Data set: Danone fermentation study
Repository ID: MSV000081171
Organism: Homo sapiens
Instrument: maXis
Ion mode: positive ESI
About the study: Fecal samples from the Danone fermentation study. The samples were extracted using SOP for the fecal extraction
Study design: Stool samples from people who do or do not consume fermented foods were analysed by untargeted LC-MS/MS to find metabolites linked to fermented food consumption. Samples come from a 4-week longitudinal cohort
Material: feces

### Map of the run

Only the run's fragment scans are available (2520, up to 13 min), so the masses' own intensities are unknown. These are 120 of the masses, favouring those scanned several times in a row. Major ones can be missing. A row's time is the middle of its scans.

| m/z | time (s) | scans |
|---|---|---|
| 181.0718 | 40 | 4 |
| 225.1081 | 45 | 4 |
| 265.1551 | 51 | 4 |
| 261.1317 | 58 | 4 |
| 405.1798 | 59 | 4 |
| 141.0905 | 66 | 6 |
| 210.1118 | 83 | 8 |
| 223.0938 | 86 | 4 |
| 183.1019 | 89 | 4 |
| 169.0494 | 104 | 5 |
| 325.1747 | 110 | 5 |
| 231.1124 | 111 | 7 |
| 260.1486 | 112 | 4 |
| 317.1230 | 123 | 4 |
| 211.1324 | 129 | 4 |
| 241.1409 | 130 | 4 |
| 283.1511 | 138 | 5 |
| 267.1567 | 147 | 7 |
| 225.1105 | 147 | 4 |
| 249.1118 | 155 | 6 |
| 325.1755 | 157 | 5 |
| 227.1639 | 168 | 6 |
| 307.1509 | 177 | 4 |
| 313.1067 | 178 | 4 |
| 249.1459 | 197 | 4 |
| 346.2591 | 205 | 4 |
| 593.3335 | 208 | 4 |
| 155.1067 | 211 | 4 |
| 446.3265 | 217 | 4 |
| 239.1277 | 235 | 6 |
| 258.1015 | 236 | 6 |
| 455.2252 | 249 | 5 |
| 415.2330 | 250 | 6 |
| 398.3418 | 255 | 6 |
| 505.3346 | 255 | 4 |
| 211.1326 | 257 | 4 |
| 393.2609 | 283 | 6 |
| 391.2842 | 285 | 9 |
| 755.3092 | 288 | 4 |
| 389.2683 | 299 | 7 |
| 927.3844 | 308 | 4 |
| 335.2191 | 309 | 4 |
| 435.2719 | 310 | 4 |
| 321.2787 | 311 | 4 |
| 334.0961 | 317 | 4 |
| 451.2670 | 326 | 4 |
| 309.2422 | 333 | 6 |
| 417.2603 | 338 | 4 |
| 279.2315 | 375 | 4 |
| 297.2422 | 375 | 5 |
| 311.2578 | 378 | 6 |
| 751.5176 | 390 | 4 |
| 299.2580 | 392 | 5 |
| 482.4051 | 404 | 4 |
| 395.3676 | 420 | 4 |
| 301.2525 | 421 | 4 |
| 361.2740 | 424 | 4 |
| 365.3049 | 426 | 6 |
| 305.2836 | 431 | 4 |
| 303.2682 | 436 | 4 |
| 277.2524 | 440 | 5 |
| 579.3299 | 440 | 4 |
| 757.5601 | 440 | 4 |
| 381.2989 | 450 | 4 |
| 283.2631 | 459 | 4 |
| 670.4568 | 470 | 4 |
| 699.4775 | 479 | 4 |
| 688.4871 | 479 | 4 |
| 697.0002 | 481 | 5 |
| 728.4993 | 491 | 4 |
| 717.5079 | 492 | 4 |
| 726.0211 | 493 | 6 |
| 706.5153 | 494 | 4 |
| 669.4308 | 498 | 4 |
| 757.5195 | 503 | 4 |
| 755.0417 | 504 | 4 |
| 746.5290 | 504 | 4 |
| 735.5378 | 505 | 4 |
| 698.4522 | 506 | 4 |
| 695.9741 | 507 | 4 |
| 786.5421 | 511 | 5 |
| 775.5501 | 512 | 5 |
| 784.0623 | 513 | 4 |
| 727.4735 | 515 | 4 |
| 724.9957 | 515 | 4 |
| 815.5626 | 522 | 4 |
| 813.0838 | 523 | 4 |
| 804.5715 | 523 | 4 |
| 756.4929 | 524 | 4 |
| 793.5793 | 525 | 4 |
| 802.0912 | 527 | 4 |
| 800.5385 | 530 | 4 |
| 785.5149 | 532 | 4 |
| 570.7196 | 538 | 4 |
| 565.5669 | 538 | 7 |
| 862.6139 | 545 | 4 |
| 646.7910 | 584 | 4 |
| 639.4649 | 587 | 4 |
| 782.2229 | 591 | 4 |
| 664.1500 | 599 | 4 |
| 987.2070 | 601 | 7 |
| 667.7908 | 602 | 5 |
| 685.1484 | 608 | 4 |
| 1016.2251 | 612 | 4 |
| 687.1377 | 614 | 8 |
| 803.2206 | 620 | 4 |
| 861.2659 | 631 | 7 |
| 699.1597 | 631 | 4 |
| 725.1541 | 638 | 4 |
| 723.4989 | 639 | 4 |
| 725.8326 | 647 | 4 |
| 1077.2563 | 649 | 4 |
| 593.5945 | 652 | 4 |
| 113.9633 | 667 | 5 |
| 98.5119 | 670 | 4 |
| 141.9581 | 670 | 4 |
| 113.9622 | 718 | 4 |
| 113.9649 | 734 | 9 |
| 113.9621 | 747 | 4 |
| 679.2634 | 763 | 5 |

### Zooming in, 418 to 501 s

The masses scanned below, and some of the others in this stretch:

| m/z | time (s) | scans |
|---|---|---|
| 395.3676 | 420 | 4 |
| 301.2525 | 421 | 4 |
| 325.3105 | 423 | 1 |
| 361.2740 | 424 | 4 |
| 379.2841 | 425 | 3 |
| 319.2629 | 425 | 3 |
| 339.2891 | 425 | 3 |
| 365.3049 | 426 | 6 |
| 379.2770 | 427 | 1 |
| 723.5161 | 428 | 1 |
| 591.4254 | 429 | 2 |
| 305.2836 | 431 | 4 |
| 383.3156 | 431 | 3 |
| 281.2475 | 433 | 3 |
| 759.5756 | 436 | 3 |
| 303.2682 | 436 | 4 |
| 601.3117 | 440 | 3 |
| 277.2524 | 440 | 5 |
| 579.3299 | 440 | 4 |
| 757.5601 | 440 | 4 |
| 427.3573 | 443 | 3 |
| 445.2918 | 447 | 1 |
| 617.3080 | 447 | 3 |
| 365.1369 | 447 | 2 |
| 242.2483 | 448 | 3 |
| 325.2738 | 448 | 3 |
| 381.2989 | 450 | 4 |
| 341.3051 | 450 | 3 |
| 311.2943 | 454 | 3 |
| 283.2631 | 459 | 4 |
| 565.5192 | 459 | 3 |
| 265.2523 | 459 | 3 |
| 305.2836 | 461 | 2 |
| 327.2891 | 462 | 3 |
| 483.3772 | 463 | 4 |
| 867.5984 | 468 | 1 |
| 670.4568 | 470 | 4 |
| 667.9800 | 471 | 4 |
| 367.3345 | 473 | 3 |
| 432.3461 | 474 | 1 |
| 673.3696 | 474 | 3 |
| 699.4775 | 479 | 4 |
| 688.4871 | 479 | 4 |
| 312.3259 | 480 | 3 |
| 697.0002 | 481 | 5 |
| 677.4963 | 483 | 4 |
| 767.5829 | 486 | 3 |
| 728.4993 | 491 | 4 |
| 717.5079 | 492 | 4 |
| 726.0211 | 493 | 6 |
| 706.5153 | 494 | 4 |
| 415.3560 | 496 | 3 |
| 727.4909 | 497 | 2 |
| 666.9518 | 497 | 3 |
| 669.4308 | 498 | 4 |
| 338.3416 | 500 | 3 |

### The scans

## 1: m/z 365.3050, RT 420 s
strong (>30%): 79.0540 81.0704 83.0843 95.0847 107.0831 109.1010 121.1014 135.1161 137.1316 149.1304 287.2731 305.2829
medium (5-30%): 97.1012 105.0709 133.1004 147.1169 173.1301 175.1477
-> Ion formula C23H41O3+; adduct and structure open.
Peaks: 79.0540 = C6H7+; 81.0704 = C6H9+; 95.0847 = C7H11+; 97.1012 = C7H13+; 109.1010 = C8H13+; 121.1014 = C9H13+; 133.1004 = C10H13+; 135.1161 = C10H15+; 137.1316 = C10H17+; 147.1169 = C11H15+; 175.1477 = C13H19+ loss of C10H22O3; 287.2731 = C21H35+ loss of C2H6O3; 305.2829 = C21H37O+ loss of C2H4O2

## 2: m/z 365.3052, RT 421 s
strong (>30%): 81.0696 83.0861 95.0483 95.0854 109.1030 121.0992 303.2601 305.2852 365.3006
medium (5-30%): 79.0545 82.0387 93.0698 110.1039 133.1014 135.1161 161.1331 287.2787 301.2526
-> Ion formula C23H41O3+; adduct and structure open.
Peaks: 79.0545 = C6H7+; 81.0696 = C6H9+; 83.0861 = C6H11+; 93.0698 = C7H9+; 95.0483 = C6H7O+; 95.0854 = C7H11+; 133.1014 = C10H13+; 135.1161 = C10H15+; 161.1331 = C12H17+; 301.2526 = C21H33O+; 365.3006 = C23H41O3+ (precursor)

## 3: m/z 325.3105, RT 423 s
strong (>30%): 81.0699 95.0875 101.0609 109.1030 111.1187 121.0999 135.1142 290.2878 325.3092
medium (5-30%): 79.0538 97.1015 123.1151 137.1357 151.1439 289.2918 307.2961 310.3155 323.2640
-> Tentative composition C21H41O2+.

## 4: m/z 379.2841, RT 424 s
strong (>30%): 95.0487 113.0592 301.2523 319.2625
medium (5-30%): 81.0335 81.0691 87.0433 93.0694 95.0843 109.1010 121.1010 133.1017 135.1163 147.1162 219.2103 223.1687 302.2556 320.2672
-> Ion formula C23H39O4+; adduct and structure open.
Peaks: 81.0335 = C5H5O+; 81.0691 = C6H9+; 87.0433 = C4H7O2+; 93.0694 = C7H9+; 95.0487 = C6H7O+; 109.1010 = C8H13+; 113.0592 = C6H9O2+; 121.1010 = C9H13+; 133.1017 = C10H13+; 135.1163 = C10H15+; 147.1162 = C11H15+; 219.2103 = C16H27+ loss of C7H12O4; 223.1687 = C14H23O2+ loss of C9H16O2; 301.2523 = C21H33O+ loss of C2H6O3; 319.2625 = C21H35O2+ loss of C2H4O2

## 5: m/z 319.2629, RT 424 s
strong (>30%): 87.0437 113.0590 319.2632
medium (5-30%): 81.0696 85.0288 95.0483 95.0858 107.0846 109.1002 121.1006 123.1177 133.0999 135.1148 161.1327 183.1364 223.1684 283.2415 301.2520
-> Ion formula C21H35O2+; adduct and structure open.
Peaks: 81.0696 = C6H9+; 85.0288 = C4H5O2+; 87.0437 = C4H7O2+; 95.0483 = C6H7O+; 95.0858 = C7H11+; 107.0846 = C8H11+; 109.1002 = C8H13+; 113.0590 = C6H9O2+; 121.1006 = C9H13+ loss of C12H22O2; 161.1327 = C12H17+ loss of C9H18O2; 223.1684 = C14H23O2+ loss of C7H12; 283.2415 = C21H31+ loss of 2 H2O; 301.2520 = C21H33O+ loss of H2O; 319.2632 = C21H35O2+ (precursor)

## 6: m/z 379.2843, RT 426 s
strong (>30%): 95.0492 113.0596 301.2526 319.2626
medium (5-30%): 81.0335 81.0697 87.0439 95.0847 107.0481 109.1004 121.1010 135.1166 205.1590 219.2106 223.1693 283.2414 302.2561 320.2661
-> Ion formula C23H39O4+; adduct and structure open.
Peaks: 81.0335 = C5H5O+; 81.0697 = C6H9+; 87.0439 = C4H7O2+; 95.0492 = C6H7O+; 95.0847 = C7H11+; 107.0481 = C7H7O+; 109.1004 = C8H13+; 113.0596 = C6H9O2+; 121.1010 = C9H13+; 135.1166 = C10H15+; 205.1590 = C14H21O+ loss of C9H18O3; 219.2106 = C16H27+ loss of C7H12O4; 223.1693 = C14H23O2+ loss of C9H16O2; 283.2414 = C21H31+; 301.2526 = C21H33O+ loss of C2H6O3; 319.2626 = C21H35O2+ loss of C2H4O2

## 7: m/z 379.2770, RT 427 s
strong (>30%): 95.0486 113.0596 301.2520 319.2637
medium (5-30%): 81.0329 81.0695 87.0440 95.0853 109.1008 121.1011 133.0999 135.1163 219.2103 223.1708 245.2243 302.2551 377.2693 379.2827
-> Fragments with one fitting formula: 135.1163 C10H15+, 121.1011 C9H13+, 113.0596 C6H9O2+, 109.1008 C8H13+, 95.0853 C7H11+, 87.0440 C4H7O2+, 81.0695 C6H9+. No confident formula. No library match.

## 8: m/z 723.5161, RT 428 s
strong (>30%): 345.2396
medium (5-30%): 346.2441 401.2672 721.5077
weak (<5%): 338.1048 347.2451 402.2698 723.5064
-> Tentative composition C43H72NaO7+.
Peaks: 345.2396 = C20H34NaO3+

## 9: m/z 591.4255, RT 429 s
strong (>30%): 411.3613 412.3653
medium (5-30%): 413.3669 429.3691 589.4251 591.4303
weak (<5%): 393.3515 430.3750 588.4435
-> Likely formula C35H58O7 ([M+H]+, ion C35H59O7+).
Peaks: 411.3613 = C29H47O+ loss of C6H12O6; 591.4303 = C35H59O7+ (precursor)
Ranked candidates for C35H58O7 [M+H]+: CCC(CCC(C)C1CCC2C3C(=O)C=C4CC(OC5OC(CO)C(O)C(O)C5O)CCC4(C)C3CCC12C)C(C)C, p=0.47; not listed, p=0.53

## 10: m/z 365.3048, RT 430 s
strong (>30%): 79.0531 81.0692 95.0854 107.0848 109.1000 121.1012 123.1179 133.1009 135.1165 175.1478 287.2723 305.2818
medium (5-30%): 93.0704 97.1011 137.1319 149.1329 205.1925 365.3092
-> Ion formula C23H41O3+; adduct and structure open.
Peaks: 79.0531 = C6H7+; 81.0692 = C6H9+; 93.0704 = C7H9+; 95.0854 = C7H11+; 97.1011 = C7H13+; 107.0848 = C8H11+; 109.1000 = C8H13+; 121.1012 = C9H13+; 133.1009 = C10H13+; 135.1165 = C10H15+; 137.1319 = C10H17+; 149.1329 = C11H17+; 175.1478 = C13H19+ loss of C10H22O3; 287.2723 = C21H35+ loss of C2H6O3; 305.2818 = C21H37O+ loss of C2H4O2

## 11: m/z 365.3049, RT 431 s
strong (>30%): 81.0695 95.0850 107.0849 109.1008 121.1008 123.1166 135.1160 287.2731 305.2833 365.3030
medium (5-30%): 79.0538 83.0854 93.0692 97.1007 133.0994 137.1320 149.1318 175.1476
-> Ion formula C23H41O3+; adduct and structure open.
Peaks: 79.0538 = C6H7+; 81.0695 = C6H9+; 83.0854 = C6H11+; 93.0692 = C7H9+; 95.0850 = C7H11+; 97.1007 = C7H13+; 107.0849 = C8H11+; 109.1008 = C8H13+; 121.1008 = C9H13+; 123.1166 = C9H15+; 135.1160 = C10H15+; 137.1320 = C10H17+; 149.1318 = C11H17+; 175.1476 = C13H19+ loss of C10H22O3; 287.2731 = C21H35+ loss of C2H6O3; 305.2833 = C21H37O+ loss of C2H4O2; 365.3030 = C23H41O3+ (precursor)

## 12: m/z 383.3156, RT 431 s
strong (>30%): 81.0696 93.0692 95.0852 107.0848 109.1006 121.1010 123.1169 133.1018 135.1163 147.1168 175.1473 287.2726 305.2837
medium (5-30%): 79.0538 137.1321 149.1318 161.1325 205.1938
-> Level 3: related to the [M+H]+ ion of Avocadene 2-acetate, C=CCCCCCCCCCCCC(O)CC(CO)OC(C)=O, with +C4H6 (+54.0470 Da). So [M+H]+ of C23H42O4. The scaffold is a hypothesis.
Peaks: 79.0538 = C6H7+; 81.0696 = C6H9+; 93.0692 = C7H9+; 95.0852 = C7H11+; 107.0848 = C8H11+; 109.1006 = C8H13+; 121.1010 = C9H13+; 123.1169 = C9H15+; 133.1018 = C10H13+; 135.1163 = C10H15+; 137.1321 = C10H17+; 147.1168 = C11H15+; 149.1318 = C11H17+; 161.1325 = C12H17+; 175.1473 = C13H19+; 205.1938 = C15H25+ loss of C8H18O4; 287.2726 = C21H35+; 305.2837 = C21H37O+ loss of C2H6O3

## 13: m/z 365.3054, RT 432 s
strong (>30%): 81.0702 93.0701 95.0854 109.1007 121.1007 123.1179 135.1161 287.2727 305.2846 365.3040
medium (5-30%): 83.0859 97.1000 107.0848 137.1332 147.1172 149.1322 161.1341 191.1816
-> Ion formula C23H41O3+; adduct and structure open.
Peaks: 81.0702 = C6H9+; 83.0859 = C6H11+; 93.0701 = C7H9+; 95.0854 = C7H11+; 97.1000 = C7H13+; 107.0848 = C8H11+; 109.1007 = C8H13+; 121.1007 = C9H13+; 135.1161 = C10H15+; 137.1332 = C10H17+; 147.1172 = C11H15+; 149.1322 = C11H17+; 287.2727 = C21H35+ loss of C2H6O3; 305.2846 = C21H37O+ loss of C2H4O2; 365.3040 = C23H41O3+ (precursor)

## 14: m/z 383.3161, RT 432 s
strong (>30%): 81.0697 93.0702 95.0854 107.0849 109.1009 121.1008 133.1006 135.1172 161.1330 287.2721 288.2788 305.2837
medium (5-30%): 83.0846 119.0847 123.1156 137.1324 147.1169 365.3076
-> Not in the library, but it fragments like Avocadene 2-acetate (C=CCCCCCCCCCCCC(O)CC(CO)OC(C)=O) offset by +54.0470 = +C4H6. Ion C23H43O4+, neutral C23H42O4. The link is tentative.
Peaks: 81.0697 = C6H9+; 83.0846 = C6H11+; 93.0702 = C7H9+; 95.0854 = C7H11+; 107.0849 = C8H11+; 109.1009 = C8H13+; 121.1008 = C9H13+; 123.1156 = C9H15+; 133.1006 = C10H13+; 135.1172 = C10H15+; 137.1324 = C10H17+; 147.1169 = C11H15+; 161.1330 = C12H17+; 287.2721 = C21H35+; 305.2837 = C21H37O+ loss of C2H6O3

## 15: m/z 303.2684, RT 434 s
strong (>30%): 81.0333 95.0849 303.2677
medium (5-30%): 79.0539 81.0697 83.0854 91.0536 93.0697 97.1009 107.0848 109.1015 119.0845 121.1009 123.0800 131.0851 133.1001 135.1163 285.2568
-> Ion formula C21H35O+; adduct and structure open.
Peaks: 79.0539 = C6H7+; 81.0333 = C5H5O+; 81.0697 = C6H9+; 83.0854 = C6H11+; 91.0536 = C7H7+; 93.0697 = C7H9+; 95.0849 = C7H11+; 97.1009 = C7H13+; 107.0848 = C8H11+ loss of C13H24O; 109.1015 = C8H13+ loss of C13H22O; 119.0845 = C9H11+ loss of C12H24O; 121.1009 = C9H13+ loss of C12H22O; 123.0800 = C8H11O+ loss of C13H24; 131.0851 = C10H11+ loss of C11H24O; 133.1001 = C10H13+ loss of C11H22O; 135.1163 = C10H15+ loss of C11H20O; 285.2568 = C21H33+ loss of H2O; 303.2677 = C21H35O+ (precursor)

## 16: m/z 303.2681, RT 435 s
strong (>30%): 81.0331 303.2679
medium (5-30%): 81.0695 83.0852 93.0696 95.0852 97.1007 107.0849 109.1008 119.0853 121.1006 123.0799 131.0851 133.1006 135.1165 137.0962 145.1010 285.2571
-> Ion formula C21H35O+; adduct and structure open.
Peaks: 81.0331 = C5H5O+; 81.0695 = C6H9+; 83.0852 = C6H11+; 93.0696 = C7H9+; 95.0852 = C7H11+; 97.1007 = C7H13+; 107.0849 = C8H11+ loss of C13H24O; 109.1008 = C8H13+ loss of C13H22O; 119.0853 = C9H11+ loss of C12H24O; 121.1006 = C9H13+ loss of C12H22O; 123.0799 = C8H11O+ loss of C13H24; 131.0851 = C10H11+ loss of C11H24O; 133.1006 = C10H13+ loss of C11H22O; 135.1165 = C10H15+ loss of C11H20O; 137.0962 = C9H13O+ loss of C12H22; 145.1010 = C11H13+ loss of C10H22O; 285.2571 = C21H33+ loss of H2O; 303.2679 = C21H35O+ (precursor)

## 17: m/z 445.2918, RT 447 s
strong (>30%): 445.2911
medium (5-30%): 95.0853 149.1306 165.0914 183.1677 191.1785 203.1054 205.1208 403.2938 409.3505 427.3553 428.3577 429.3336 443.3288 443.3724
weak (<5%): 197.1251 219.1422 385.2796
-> Fragments with one fitting formula: 165.0914 C10H13O2+, 95.0853 C7H11+. No confident formula. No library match.

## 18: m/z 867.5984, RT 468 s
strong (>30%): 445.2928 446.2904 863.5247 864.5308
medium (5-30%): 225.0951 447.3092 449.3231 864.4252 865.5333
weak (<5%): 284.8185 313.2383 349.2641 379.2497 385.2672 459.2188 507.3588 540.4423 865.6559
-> Tentative composition C50H84NaO10+. This scan alone may not settle the call. Much of the strong signal is not assigned to this ion.

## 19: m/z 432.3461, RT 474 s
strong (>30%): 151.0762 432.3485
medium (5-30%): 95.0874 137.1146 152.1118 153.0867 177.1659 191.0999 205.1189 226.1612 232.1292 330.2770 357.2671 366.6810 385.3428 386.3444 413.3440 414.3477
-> No confident formula. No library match.

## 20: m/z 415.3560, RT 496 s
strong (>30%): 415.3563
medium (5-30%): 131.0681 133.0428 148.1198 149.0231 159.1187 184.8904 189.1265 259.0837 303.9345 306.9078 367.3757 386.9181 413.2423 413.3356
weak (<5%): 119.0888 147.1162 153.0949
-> Tentative composition C28H47O2+. This scan alone may not settle the call.

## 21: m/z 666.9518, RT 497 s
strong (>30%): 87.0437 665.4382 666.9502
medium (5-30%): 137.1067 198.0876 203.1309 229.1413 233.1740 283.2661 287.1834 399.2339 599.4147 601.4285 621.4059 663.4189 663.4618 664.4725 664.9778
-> Fragments with one fitting formula: 137.1067 C8H13N2+, 87.0437 C4H7O2+. No confident formula. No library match.

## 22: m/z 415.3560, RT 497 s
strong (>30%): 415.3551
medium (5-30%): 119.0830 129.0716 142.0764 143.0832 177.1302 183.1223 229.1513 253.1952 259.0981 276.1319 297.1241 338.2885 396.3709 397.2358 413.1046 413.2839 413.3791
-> Tentative composition C28H47O2+. This scan alone may not settle the call.

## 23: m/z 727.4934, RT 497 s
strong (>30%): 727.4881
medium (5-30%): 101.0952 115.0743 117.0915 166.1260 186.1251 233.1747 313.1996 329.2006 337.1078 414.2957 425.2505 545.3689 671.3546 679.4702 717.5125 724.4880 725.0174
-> Fragments with one fitting formula: 117.0915 C6H13O2+. No confident formula. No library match.

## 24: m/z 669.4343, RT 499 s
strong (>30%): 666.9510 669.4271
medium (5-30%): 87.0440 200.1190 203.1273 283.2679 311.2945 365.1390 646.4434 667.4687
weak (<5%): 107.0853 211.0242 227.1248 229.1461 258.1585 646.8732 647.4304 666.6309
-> Fragments with one fitting formula: 107.0853 C8H11+, 87.0440 C4H7O2+. No confident formula. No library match.

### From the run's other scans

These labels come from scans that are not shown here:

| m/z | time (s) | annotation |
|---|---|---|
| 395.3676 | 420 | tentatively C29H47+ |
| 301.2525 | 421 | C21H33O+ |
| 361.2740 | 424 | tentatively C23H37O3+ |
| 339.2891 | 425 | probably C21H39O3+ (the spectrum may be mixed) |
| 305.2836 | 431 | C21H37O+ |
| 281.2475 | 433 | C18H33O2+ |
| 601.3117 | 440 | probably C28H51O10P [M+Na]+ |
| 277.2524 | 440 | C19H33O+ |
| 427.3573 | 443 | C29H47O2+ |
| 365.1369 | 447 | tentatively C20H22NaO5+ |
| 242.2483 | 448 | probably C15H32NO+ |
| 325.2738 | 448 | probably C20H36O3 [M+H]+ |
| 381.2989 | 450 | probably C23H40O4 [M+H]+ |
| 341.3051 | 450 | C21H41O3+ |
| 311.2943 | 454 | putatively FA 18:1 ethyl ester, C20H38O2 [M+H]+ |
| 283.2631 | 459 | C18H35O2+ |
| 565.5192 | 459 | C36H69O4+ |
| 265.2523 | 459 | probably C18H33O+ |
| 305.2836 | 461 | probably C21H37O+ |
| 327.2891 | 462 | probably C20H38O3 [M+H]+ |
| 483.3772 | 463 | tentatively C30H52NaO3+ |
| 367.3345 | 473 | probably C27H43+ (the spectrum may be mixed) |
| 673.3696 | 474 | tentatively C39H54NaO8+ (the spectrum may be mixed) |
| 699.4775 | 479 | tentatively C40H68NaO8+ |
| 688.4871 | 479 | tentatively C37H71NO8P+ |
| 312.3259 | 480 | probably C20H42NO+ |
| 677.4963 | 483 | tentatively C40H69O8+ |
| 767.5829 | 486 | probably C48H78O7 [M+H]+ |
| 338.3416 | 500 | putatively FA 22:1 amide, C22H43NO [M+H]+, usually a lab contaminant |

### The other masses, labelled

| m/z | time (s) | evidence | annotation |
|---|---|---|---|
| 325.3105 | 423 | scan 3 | tentatively C21H41O2+ |
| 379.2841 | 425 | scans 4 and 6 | C23H39O4+ |
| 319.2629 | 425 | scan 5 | C21H35O2+ |
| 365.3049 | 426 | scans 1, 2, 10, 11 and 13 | C23H41O3+ |
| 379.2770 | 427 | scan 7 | unassigned |
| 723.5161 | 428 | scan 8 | tentatively C43H72NaO7+ |
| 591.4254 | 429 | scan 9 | probably C35H58O7 [M+H]+ |
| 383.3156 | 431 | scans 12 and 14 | probably C23H42O4 [M+H]+ |
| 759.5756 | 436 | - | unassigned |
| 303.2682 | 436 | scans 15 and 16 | C21H35O+ |
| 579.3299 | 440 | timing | probably [M+H]+ of the molecule that gives 601.3117 (C28H51O10P) |
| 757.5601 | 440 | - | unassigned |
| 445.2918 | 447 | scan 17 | unassigned |
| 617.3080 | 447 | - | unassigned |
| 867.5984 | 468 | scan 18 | tentatively C50H84NaO10+ (the spectrum may be mixed) |
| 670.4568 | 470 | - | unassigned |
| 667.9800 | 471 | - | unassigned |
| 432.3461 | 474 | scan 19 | unassigned |
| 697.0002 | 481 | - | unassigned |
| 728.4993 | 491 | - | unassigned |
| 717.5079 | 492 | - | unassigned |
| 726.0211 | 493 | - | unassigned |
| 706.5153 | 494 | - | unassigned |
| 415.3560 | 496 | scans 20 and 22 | tentatively C28H47O2+ |
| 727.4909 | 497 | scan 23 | unassigned |
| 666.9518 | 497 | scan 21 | unassigned |
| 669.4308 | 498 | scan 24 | unassigned |

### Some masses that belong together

- At 440 s, 2 masses probably come from one molecule, C28H51O10P: 601.3117 [M+Na]+ and 579.3299 [M+H]+.